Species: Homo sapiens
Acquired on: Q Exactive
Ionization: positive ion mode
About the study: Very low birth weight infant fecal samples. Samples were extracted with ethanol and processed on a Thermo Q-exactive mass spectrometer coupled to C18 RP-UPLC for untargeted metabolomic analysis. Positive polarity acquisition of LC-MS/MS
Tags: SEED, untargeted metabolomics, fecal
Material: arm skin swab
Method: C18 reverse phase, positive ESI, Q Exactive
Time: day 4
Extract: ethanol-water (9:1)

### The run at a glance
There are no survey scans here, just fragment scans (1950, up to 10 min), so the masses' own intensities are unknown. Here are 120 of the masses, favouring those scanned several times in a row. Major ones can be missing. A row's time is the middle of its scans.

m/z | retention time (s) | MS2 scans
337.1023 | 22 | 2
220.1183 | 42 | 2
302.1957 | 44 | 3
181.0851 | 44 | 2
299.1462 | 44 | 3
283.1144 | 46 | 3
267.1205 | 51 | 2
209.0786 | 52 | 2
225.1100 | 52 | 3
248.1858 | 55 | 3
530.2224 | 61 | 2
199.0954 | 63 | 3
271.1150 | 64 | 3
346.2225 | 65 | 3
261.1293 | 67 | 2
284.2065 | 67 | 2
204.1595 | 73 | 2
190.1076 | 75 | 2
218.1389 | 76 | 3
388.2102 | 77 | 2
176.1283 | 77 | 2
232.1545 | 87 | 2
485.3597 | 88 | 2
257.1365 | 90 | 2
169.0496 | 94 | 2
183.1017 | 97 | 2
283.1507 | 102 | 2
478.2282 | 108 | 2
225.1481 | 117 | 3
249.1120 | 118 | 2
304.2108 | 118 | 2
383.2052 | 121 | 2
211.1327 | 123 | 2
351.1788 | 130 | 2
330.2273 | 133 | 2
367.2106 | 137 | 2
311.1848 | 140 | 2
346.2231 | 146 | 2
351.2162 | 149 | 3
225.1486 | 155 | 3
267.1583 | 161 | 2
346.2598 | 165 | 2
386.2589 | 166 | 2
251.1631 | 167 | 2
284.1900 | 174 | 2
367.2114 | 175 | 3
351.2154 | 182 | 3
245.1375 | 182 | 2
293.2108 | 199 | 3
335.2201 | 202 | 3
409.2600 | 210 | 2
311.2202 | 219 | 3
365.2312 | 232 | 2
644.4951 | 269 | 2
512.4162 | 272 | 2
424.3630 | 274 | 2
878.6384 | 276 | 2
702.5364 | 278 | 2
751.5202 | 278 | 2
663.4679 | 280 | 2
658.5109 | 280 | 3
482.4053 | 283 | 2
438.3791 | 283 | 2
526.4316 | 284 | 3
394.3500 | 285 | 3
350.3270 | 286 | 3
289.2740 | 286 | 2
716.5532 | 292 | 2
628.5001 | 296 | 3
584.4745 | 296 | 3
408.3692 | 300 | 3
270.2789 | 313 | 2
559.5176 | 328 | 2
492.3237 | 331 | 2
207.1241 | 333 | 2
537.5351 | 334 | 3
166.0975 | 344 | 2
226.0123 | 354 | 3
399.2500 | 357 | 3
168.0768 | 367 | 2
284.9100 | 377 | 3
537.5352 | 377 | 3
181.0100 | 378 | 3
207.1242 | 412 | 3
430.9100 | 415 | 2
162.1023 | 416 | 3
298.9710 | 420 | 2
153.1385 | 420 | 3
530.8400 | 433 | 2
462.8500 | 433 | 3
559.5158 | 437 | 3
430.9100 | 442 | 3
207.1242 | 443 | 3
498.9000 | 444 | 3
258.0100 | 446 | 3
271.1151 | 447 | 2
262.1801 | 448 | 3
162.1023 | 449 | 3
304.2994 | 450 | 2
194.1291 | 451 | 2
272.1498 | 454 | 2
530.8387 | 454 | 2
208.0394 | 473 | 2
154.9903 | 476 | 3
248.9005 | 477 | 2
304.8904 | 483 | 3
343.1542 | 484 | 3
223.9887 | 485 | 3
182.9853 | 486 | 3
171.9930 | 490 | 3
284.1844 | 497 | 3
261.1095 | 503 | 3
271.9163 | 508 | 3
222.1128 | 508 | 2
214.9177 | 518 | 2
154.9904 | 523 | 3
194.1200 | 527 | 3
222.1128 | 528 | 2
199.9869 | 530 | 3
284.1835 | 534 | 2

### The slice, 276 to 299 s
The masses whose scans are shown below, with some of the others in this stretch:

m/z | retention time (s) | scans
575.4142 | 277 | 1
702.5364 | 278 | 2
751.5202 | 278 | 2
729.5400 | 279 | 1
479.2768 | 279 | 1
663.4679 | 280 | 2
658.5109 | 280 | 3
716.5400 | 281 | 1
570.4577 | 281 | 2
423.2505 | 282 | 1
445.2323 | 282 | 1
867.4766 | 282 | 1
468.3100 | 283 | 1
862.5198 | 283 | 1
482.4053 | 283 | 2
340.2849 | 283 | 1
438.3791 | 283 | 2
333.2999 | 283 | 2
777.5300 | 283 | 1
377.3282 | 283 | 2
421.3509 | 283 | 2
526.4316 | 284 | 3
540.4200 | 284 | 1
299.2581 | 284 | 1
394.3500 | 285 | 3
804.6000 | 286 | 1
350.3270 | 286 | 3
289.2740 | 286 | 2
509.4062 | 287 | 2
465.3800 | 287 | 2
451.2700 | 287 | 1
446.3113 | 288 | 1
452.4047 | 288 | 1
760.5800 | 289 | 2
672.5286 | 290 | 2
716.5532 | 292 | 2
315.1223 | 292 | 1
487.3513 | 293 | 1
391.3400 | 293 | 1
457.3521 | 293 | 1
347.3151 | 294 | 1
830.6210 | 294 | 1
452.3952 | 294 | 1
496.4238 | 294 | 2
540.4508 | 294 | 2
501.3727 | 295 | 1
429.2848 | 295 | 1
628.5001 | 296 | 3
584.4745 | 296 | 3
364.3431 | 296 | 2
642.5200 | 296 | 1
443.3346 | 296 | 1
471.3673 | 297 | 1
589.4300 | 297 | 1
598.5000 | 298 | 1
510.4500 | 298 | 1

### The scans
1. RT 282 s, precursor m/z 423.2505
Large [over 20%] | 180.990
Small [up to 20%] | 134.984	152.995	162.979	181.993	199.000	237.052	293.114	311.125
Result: [M+H]+ of C20H39O7P; best candidate, uncertain: dibutyl 2-dibutoxyphosphorylbutanedioate, CCCCOC(=O)CC(C(=O)OCCCC)P(=O)(OCCCC)OCCCC. (p = 0.63). Class: Organic phosphonic acids and derivatives.
Peaks:
- 237.052 C8H14O6P+
- 180.990 C4H6O6P+
- 162.979 C4H4O5P+
- 152.995 C3H6O5P+
Chance of each structure for C20H39O7P [M+H]+:
- dibutyl 2-dibutoxyphosphorylbutanedioate, CCCCOC(=O)CC(C(=O)OCCCC)P(=O)(OCCCC)OCCCC 63%
- none of these 37%

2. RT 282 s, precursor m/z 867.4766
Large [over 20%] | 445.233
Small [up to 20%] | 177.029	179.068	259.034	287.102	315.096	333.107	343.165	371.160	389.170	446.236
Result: Appears at about the same time as scan 1, and together they fit one molecule, C20H39O7P, as [M+H]+ there and [2M+Na]+ here. So this ion is probably C40H78NaO14P2+.
Peaks:
- 389.170 C16H31NaO7P+
- 343.165 C15H29NaO5P+
- 315.096 C12H21NaO6P+
- 259.034 C8H13NaO6P+
- 179.068 C8H12NaO3+

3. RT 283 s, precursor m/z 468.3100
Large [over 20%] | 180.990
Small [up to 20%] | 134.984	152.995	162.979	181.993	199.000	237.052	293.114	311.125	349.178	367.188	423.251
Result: Ion C22H47NO7P+, likely [M+NH4]+ of C22H43O7P; structure open. (p = 0.74).
Peaks:
- 423.251 C20H40O7P+ loss of C2H7N
- 367.188 C16H32O7P+
- 311.125 C12H24O7P+
- 237.052 C8H14O6P+
- 180.990 C4H6O6P+
- 162.979 C4H4O5P+
- 152.995 C3H6O5P+

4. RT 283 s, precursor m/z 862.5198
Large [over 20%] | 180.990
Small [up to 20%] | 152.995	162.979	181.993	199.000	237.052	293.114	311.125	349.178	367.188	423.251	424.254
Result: Comes out with scan 1, and together they fit one molecule, C20H39O7P, as [M+H]+ there and [2M+NH4]+ here. The ion is then C40H82NO14P2+.
Peaks:
- 367.188 C16H32O7P+
- 349.178 C16H30O6P+
- 311.125 C12H24O7P+
- 293.114 C12H22O6P+
- 237.052 C8H14O6P+
- 180.990 C4H6O6P+
- 162.979 C4H4O5P+
- 152.995 C3H6O5P+

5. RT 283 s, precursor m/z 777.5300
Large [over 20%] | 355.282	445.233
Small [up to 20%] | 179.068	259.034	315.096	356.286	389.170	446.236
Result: Ion formula probably C39H78NaO13+. Another ion of the same compound would help confirm this. (p = 0.71).
Peaks:
- 355.282 C19H40NaO4+

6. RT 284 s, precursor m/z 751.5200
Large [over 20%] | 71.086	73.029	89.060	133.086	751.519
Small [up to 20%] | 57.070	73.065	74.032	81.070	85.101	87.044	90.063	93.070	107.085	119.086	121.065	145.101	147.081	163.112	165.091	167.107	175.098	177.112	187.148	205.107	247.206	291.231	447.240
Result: Ion formula probably C37H76NaO13+. Another ion of the same compound would help confirm this. (p = 0.71).
Peaks:
- 751.519 C37H76NaO13+ (precursor)
- 247.206 C17H27O+
- 205.107 C9H17O5+
- 187.148 C14H19+
- 177.112 C8H17O4+
- 165.091 C10H13O2+
- 147.081 C10H11O+
- 133.086 C6H13O3+
- 121.065 C8H9O+
- 89.060 C4H9O2+
- 87.044 C4H7O2+
- 85.101 C6H13+
- 73.029 C3H5O2+
- 71.086 C5H11+
- 57.070 C4H9+

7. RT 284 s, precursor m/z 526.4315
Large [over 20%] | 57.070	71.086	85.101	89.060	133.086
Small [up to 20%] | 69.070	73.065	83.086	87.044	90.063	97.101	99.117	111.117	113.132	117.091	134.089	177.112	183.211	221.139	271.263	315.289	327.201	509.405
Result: Tentatively CCCCCCCCCCCCCOCCOCCOCCOCCOCCOCCOCCO or a related isomer (C27H56O8, [M+NH4]+). (p = 0.69). Class: Organooxygen compounds.
Peaks:
- 509.405 C27H57O8+ loss of NH3
- 327.201 C14H31O8+
- 117.091 C6H13O2+
- 99.117 C7H15+
- 85.101 C6H13+
- 73.065 C4H9O+
- 71.086 C5H11+
- 57.070 C4H9+

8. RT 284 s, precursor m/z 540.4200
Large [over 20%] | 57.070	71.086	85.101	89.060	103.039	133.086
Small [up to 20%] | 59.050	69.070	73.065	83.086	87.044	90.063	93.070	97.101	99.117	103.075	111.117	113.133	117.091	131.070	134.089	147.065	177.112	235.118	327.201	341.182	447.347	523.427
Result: Low-mass fragments fit 103.039 C4H7O3+, 99.117 C7H15+, 97.101 C7H13+, 89.060 C4H9O2+, 87.044 C4H7O2+, 85.101 C6H13+, 83.086 C6H11+, 71.086 C5H11+, 69.070 C5H9+, 59.050 C3H7O+, 57.070 C4H9+. Often a marker: 89.060 (polyethylene glycol unit); isomers are possible. No confident formula. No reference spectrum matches.

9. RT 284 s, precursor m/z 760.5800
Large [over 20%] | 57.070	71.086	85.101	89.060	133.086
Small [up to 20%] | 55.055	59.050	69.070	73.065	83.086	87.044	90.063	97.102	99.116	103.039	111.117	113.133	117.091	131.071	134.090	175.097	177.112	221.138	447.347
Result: Tentatively CCCCCCCCCCCCCCOCCOCCOCCOCCOCCOCCOCCOCCOCCOCCOCCOCCO or a related isomer (C38H78O13, [M+NH4]+). (p = 0.53). Class: Organooxygen compounds.
Peaks:
- 177.112 C8H17O4+
- 133.086 C6H13O3+
- 131.071 C6H11O3+
- 117.091 C6H13O2+
- 103.039 C4H7O3+
- 89.060 C4H9O2+
- 87.044 C4H7O2+
- 85.101 C6H13+
- 83.086 C6H11+
- 73.065 C4H9O+
- 71.086 C5H11+
- 69.070 C5H9+
- 57.070 C4H9+

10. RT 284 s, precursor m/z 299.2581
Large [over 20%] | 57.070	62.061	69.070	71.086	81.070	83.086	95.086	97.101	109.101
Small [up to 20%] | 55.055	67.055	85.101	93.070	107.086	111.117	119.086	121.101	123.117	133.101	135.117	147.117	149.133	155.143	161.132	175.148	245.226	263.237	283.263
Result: Ion C18H35O3+, likely [M+H]+ of C18H34O3; structure open. (p = 0.82). Class: Fatty Acyls.
Peaks:
- 263.237 C18H31O+ loss of 2 H2O
- 245.226 C18H29+ loss of 3 H2O
- 161.132 C12H17+
- 155.143 C10H19O+
- 149.133 C11H17+
- 147.117 C11H15+
- 135.117 C10H15+
- 133.101 C10H13+
- 123.117 C9H15+
- 121.101 C9H13+
- 119.086 C9H11+
- 111.117 C8H15+
- 109.101 C8H13+
- 107.086 C8H11+
- 97.101 C7H13+
- 95.086 C7H11+
- 93.070 C7H9+
- 85.101 C6H13+
- 83.086 C6H11+
- 81.070 C6H9+
- 71.086 C5H11+
- 69.070 C5H9+
- 67.055 C5H7+
- 57.070 C4H9+
- 55.055 C4H7+
Chance of each structure for C18H34O3 [M+H]+:
- 9-Oxooctadecanoic acid, CCCCCCCCCC(=O)CCCCCCCC(=O)O 46%
- 10-Oxooctadecanoic acid, CCCCCCCCC(=O)CCCCCCCCC(=O)O 5%
- FA 18:1+1O, CCCCCCCCC1OC1CCCCCCCC(=O)O 4%
- none of these 45%

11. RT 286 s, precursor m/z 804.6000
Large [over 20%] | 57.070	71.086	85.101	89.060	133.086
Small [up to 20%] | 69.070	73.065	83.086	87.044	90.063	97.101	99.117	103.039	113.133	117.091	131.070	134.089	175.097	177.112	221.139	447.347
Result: Tentatively CCCCCCCCCCCCCCOCCOCCOCCOCCOCCOCCOCCOCCOCCOCCOCCOCCOCCO or a related isomer (C40H82O14, [M+NH4]+). (p = 0.52). Class: Organooxygen compounds.
Peaks:
- 177.112 C8H17O4+
- 133.086 C6H13O3+
- 131.070 C6H11O3+
- 117.091 C6H13O2+
- 99.117 C7H15+
- 89.060 C4H9O2+
- 87.044 C4H7O2+
- 85.101 C6H13+
- 73.065 C4H9O+
- 71.086 C5H11+
- 69.070 C5H9+
- 57.070 C4H9+

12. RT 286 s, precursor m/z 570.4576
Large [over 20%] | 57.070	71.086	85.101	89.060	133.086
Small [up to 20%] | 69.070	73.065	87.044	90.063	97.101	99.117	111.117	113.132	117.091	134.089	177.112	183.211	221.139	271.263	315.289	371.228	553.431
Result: Tentatively CCCCCCCCCCCCCOCCOCCOCCOCCOCCOCCOCCOCCO or a related isomer (C29H60O9, [M+NH4]+). (p = 0.52). Class: Organooxygen compounds.
Peaks:
- 371.228 C16H35O9+
- 177.112 C8H17O4+
- 133.086 C6H13O3+
- 117.091 C6H13O2+
- 89.060 C4H9O2+
- 87.044 C4H7O2+
- 85.101 C6H13+
- 73.065 C4H9O+
- 71.086 C5H11+
- 57.070 C4H9+
Chance of each structure for C29H60O9 [M+NH4]+:
- CCCCCCCCCCCCCOCCOCCOCCOCCOCCOCCOCCOCCO 41%
- CC(C)CCCCCCCCCCOCCOCCOCCOCCOCCOCCOCCOCCO 10%
- none of these 49%

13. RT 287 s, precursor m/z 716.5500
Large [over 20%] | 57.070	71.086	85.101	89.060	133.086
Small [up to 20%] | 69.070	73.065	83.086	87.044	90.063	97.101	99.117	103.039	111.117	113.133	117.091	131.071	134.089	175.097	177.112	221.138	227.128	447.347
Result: Tentatively CCCCCCCCCCCCCCOCCOCCOCCOCCOCCOCCOCCOCCOCCOCCOCCO or a related isomer (C36H74O12, [M+NH4]+). (p = 0.56). Class: Organooxygen compounds.
Peaks:
- 177.112 C8H17O4+
- 133.086 C6H13O3+
- 117.091 C6H13O2+
- 103.039 C4H7O3+
- 89.060 C4H9O2+
- 87.044 C4H7O2+
- 85.101 C6H13+
- 83.086 C6H11+
- 73.065 C4H9O+
- 71.086 C5H11+
- 69.070 C5H9+
- 57.070 C4H9+

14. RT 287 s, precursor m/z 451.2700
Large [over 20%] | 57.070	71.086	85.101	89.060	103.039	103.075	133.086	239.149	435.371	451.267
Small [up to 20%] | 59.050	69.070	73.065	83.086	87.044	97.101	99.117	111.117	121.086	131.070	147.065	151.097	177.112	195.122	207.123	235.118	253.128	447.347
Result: Ranked ion formulas (unconfirmed): C25H39O7+ 0.59. Top candidate: [M+H]+ of C25H38O7. If C25H39O7+: fragment formulas: 253.128 C10H21O7+, 239.149 C10H23O6+, 235.118 C10H19O6+, 207.123 C9H19O5+, 151.097 C6H15O4+, 147.065 C6H11O4+, 131.070 C6H11O3+, 121.086 C5H13O3+, 111.117 C8H15+, 103.075 C5H11O2+, 103.039 C4H7O3+, 99.117 C7H15+, 97.101 C7H13+, 87.044 C4H7O2+, 85.101 C6H13+, 83.086 C6H11+, 71.086 C5H11+, 69.070 C5H9+, 59.050 C3H7O+, 57.070 C4H9+. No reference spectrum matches.

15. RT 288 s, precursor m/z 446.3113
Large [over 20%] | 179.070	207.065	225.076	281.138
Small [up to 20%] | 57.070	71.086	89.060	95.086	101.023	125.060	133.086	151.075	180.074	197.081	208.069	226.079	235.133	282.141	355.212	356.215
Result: Ion C23H44NO7+, likely [M+NH4]+ of C23H40O7; structure open. (p = 0.82).
Peaks:
- 225.076 C11H13O5+
- 207.065 C11H11O4+
- 197.081 C10H13O4+
- 179.070 C10H11O3+
- 151.075 C9H11O2+
- 125.060 C7H9O2+
- 89.060 C4H9O2+

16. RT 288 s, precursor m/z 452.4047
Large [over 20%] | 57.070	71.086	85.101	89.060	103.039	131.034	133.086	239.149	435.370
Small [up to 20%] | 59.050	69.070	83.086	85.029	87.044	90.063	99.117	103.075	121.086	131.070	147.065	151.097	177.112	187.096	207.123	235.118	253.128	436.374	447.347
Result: Low-mass fragments fit 121.086 C5H13O3+, 103.039 C4H7O3+, 99.117 C7H15+, 89.060 C4H9O2+, 87.044 C4H7O2+, 85.101 C6H13+, 85.029 C4H5O2+, 83.086 C6H11+, 71.086 C5H11+, 69.070 C5H9+, 59.050 C3H7O+, 57.070 C4H9+. Often a marker: 89.060 (polyethylene glycol unit); isomers are possible. No confident formula. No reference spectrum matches.

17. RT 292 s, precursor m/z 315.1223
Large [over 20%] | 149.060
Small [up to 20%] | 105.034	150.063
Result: [M+H]+ of C18H18O5, probably Diethylene glycol dibenzoate, O=C(OCCOCCOC(=O)c1ccccc1)c1ccccc1. (p = 0.84).
Peaks:
- 149.060 C9H9O2+ (*CCOC(=O)c1ccccc1)
- 105.034 C7H5O+ benzoyl
Chance of each structure for C18H18O5 [M+H]+:
- Diethylene glycol dibenzoate, O=C(OCCOCCOC(=O)c1ccccc1)c1ccccc1 84%
- none of these 16%

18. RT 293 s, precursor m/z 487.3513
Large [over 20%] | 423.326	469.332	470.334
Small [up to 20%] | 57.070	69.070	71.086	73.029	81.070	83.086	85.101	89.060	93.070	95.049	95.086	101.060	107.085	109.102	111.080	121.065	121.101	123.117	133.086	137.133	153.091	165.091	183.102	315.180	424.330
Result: Low-mass fragments fit 137.133 C10H17+, 123.117 C9H15+, 121.101 C9H13+, 109.102 C8H13+, 107.085 C8H11+, 101.060 C5H9O2+, 95.086 C7H11+, 95.049 C6H7O+, 93.070 C7H9+, 89.060 C4H9O2+, 85.101 C6H13+, 83.086 C6H11+, 81.070 C6H9+, 73.029 C3H5O2+, 71.086 C5H11+, 69.070 C5H9+, 57.070 C4H9+. Often a marker: 89.060 (polyethylene glycol unit); isomers are possible. No confident formula. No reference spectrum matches.

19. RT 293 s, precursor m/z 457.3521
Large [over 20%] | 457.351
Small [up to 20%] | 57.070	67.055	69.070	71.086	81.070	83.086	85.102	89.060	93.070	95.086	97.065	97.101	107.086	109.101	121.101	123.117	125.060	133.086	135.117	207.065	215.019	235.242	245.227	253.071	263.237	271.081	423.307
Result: Ranked ion formulas (unconfirmed): C26H49O6+ 0.79. Top candidate: [M+H]+ of C26H48O6. If C26H49O6+: assigned ions: 263.237 C18H31O+, 245.227 C18H29+, 235.242 C17H31+, 135.117 C10H15+, 125.060 C7H9O2+, 123.117 C9H15+, 121.101 C9H13+, 109.101 C8H13+, 107.086 C8H11+, 97.101 C7H13+, 97.065 C6H9O+, 95.086 C7H11+, 93.070 C7H9+, 85.102 C6H13+, 83.086 C6H11+, 81.070 C6H9+, 71.086 C5H11+, 69.070 C5H9+, 67.055 C5H7+, 57.070 C4H9+. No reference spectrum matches.

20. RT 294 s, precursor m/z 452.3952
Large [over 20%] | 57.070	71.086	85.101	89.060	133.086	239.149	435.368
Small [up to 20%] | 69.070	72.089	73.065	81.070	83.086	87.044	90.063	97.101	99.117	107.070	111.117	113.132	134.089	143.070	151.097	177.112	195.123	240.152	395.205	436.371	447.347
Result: Tentatively CCCCCCCCCCCCCCOCCOCCOCCOCCOCCO or a related isomer (C24H50O6, [M+NH4]+). (p = 0.55). Class: Organooxygen compounds.
Peaks:
- 435.368 C24H51O6+ loss of NH3
- 239.149 C10H23O6+
- 195.123 C8H19O5+
- 151.097 C6H15O4+
- 85.101 C6H13+
- 71.086 C5H11+
- 69.070 C5H9+
- 57.070 C4H9+

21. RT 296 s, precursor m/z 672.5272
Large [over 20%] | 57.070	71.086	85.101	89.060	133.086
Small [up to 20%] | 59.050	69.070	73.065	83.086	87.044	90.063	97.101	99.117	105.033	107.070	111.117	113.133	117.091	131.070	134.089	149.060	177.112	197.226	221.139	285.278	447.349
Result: Tentatively CCCCCCCCCCCCCCOCCOCCOCCOCCOCCOCCOCCOCCOCCOCCO or a related isomer (C34H70O11, [M+NH4]+). (p = 0.59). Class: Organooxygen compounds.
Peaks:
- 177.112 C8H17O4+
- 133.086 C6H13O3+
- 117.091 C6H13O2+
- 99.117 C7H15+
- 97.101 C7H13+
- 89.060 C4H9O2+
- 87.044 C4H7O2+
- 85.101 C6H13+
- 73.065 C4H9O+
- 71.086 C5H11+
- 57.070 C4H9+

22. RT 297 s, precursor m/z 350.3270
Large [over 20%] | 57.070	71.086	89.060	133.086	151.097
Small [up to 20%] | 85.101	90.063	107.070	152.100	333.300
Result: Tentatively 2-[2-(2-tridecoxyethoxy)ethoxy]ethanol, CCCCCCCCCCCCCOCCOCCOCCO or a related isomer (C19H40O4, [M+NH4]+). (p = 0.59). Class: Organooxygen compounds.
Peaks:
- 333.300 C19H41O4+ loss of NH3
- 151.097 C6H15O4+
- 107.070 C4H11O3+
- 85.101 C6H13+
- 71.086 C5H11+
- 57.070 C4H9+

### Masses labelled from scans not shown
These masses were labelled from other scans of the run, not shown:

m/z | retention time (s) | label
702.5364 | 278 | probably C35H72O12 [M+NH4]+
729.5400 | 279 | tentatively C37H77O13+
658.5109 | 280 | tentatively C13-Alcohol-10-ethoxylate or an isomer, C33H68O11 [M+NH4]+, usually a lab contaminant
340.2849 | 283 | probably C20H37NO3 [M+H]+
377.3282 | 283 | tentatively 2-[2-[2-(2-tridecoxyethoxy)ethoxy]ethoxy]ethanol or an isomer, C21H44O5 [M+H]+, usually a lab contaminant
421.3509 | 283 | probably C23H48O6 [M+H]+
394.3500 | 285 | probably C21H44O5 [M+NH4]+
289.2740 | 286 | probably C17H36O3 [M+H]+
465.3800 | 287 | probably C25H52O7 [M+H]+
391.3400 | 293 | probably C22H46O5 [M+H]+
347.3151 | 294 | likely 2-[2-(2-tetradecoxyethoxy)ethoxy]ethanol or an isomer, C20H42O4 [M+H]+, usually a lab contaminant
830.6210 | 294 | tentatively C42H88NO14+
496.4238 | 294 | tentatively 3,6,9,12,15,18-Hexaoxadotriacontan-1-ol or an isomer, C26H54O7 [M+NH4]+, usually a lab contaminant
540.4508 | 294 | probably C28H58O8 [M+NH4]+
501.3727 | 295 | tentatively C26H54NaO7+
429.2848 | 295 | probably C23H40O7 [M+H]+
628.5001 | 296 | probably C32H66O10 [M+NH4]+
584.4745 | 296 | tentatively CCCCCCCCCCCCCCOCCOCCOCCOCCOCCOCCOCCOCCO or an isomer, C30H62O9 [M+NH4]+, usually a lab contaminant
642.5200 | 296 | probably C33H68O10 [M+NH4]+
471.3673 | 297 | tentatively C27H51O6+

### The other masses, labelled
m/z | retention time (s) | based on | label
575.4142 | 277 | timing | probably [M+Na]+ of the molecule that gives 570.4577 (tentatively CCCCCCCCCCCCCOCCOCCOCCOCCOCCOCCOCCOCCO or an isomer), usually a lab contaminant
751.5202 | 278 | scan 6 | tentatively C37H76NaO13+
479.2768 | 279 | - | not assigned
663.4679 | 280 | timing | probably [M+Na]+ of the molecule that gives 658.5109 (tentatively C13-Alcohol-10-ethoxylate or an isomer), usually a lab contaminant
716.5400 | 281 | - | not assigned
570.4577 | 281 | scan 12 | tentatively CCCCCCCCCCCCCOCCOCCOCCOCCOCCOCCOCCOCCO or an isomer, C29H60O9 [M+NH4]+, usually a lab contaminant
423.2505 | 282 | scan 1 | tentatively dibutyl 2-dibutoxyphosphorylbutanedioate, C20H39O7P [M+H]+, usually a lab contaminant
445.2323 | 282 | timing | probably [M+Na]+ of the molecule that gives 423.2505 (tentatively dibutyl 2-dibutoxyphosphorylbutanedioate), usually a lab contaminant
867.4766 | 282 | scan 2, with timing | probably [2M+Na]+ of the molecule that gives 423.2505 (tentatively dibutyl 2-dibutoxyphosphorylbutanedioate), usually a lab contaminant
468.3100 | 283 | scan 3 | probably C22H43O7P [M+NH4]+
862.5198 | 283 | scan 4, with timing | probably [2M+NH4]+ of the molecule that gives 423.2505 (tentatively dibutyl 2-dibutoxyphosphorylbutanedioate), usually a lab contaminant
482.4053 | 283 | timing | probably [M+NH4]+ of the molecule that gives 465.3800 (C25H52O7)
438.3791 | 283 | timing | probably [M+NH4]+ of the molecule that gives 421.3509 (C23H48O6)
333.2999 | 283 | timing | probably [M+H]+ of the molecule that gives 350.3270 (tentatively 2-[2-(2-tridecoxyethoxy)ethoxy]ethanol or an isomer), usually a lab contaminant
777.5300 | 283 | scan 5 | tentatively C39H78NaO13+
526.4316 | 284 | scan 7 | tentatively CCCCCCCCCCCCCOCCOCCOCCOCCOCCOCCOCCO or an isomer, C27H56O8 [M+NH4]+, usually a lab contaminant
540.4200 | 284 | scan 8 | not assigned
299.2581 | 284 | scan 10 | probably C18H34O3 [M+H]+
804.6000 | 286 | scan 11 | tentatively CCCCCCCCCCCCCCOCCOCCOCCOCCOCCOCCOCCOCCOCCOCCOCCOCCOCCO or an isomer, C40H82O14 [M+NH4]+, usually a lab contaminant
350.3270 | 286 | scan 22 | tentatively 2-[2-(2-tridecoxyethoxy)ethoxy]ethanol or an isomer, C19H40O4 [M+NH4]+, usually a lab contaminant
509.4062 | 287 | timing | probably [M+H]+ of the molecule that gives 526.4316 (tentatively CCCCCCCCCCCCCOCCOCCOCCOCCOCCOCCOCCO or an isomer), usually a lab contaminant
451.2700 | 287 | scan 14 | not assigned
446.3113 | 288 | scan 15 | probably C23H40O7 [M+NH4]+
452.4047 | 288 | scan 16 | not assigned
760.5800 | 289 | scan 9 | tentatively CCCCCCCCCCCCCCOCCOCCOCCOCCOCCOCCOCCOCCOCCOCCOCCOCCO or an isomer, C38H78O13 [M+NH4]+, usually a lab contaminant
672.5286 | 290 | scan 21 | tentatively CCCCCCCCCCCCCCOCCOCCOCCOCCOCCOCCOCCOCCOCCOCCO or an isomer, C34H70O11 [M+NH4]+, usually a lab contaminant
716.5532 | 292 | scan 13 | tentatively CCCCCCCCCCCCCCOCCOCCOCCOCCOCCOCCOCCOCCOCCOCCOCCO or an isomer, C36H74O12 [M+NH4]+, usually a lab contaminant
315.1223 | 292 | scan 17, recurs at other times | likely Diethylene glycol dibenzoate, C18H18O5 [M+H]+, usually a lab contaminant (perhaps background, or a peak's tail)
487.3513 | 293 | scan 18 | not assigned
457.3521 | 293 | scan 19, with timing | probably [M+Na]+ of the molecule that gives 452.3952 (tentatively CCCCCCCCCCCCCCOCCOCCOCCOCCOCCO or an isomer), usually a lab contaminant
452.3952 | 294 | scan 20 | tentatively CCCCCCCCCCCCCCOCCOCCOCCOCCOCCO or an isomer, C24H50O6 [M+NH4]+, usually a lab contaminant
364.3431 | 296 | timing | probably [M+NH4]+ of the molecule that gives 347.3151 (likely 2-[2-(2-tetradecoxyethoxy)ethoxy]ethanol or an isomer), usually a lab contaminant
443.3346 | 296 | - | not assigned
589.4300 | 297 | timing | probably [M+Na]+ of the molecule that gives 584.4745 (tentatively CCCCCCCCCCCCCCOCCOCCOCCOCCOCCOCCOCCOCCO or an isomer), usually a lab contaminant
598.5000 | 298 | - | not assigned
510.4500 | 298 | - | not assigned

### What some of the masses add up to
- At 280 s, 2 masses probably come from one molecule, tentatively C13-Alcohol-10-ethoxylate or an isomer (C33H68O11), usually a lab contaminant: 658.5109 [M+NH4]+ and 663.4679 [M+Na]+.
- At 281 s, 2 masses probably come from one molecule, tentatively CCCCCCCCCCCCCOCCOCCOCCOCCOCCOCCOCCOCCO or an isomer (C29H60O9), usually a lab contaminant: 570.4577 [M+NH4]+ and 575.4142 [M+Na]+.
- At 282 s, 4 masses probably come from one molecule, tentatively dibutyl 2-dibutoxyphosphorylbutanedioate (C20H39O7P), usually a lab contaminant: 423.2505 [M+H]+, 445.2323 [M+Na]+, 867.4766 [2M+Na]+ and 862.5198 [2M+NH4]+.
- At 283 s, 2 masses probably come from one molecule, C23H48O6: 421.3509 [M+H]+ and 438.3791 [M+NH4]+.
- At 284 s, 2 masses probably come from one molecule, tentatively CCCCCCCCCCCCCOCCOCCOCCOCCOCCOCCOCCO or an isomer (C27H56O8), usually a lab contaminant: 526.4316 [M+NH4]+ and 509.4062 [M+H]+.
- At 286 s, 2 masses probably come from one molecule, tentatively 2-[2-(2-tridecoxyethoxy)ethoxy]ethanol or an isomer (C19H40O4), usually a lab contaminant: 350.3270 [M+NH4]+ and 333.2999 [M+H]+.
- At 287 s, 2 masses probably come from one molecule, C25H52O7: 465.3800 [M+H]+ and 482.4053 [M+NH4]+.
- At 294 s, 2 masses probably come from one molecule, likely 2-[2-(2-tetradecoxyethoxy)ethoxy]ethanol or an isomer (C20H42O4), usually a lab contaminant: 347.3151 [M+H]+ and 364.3431 [M+NH4]+.
- At 294 s, 2 masses probably come from one molecule, tentatively CCCCCCCCCCCCCCOCCOCCOCCOCCOCCO or an isomer (C24H50O6), usually a lab contaminant: 452.3952 [M+NH4]+ and 457.3521 [M+Na]+.
- At 296 s, 2 masses probably come from one molecule, tentatively CCCCCCCCCCCCCCOCCOCCOCCOCCOCCOCCOCCOCCO or an isomer (C30H62O9), usually a lab contaminant: 584.4745 [M+NH4]+ and 589.4300 [M+Na]+.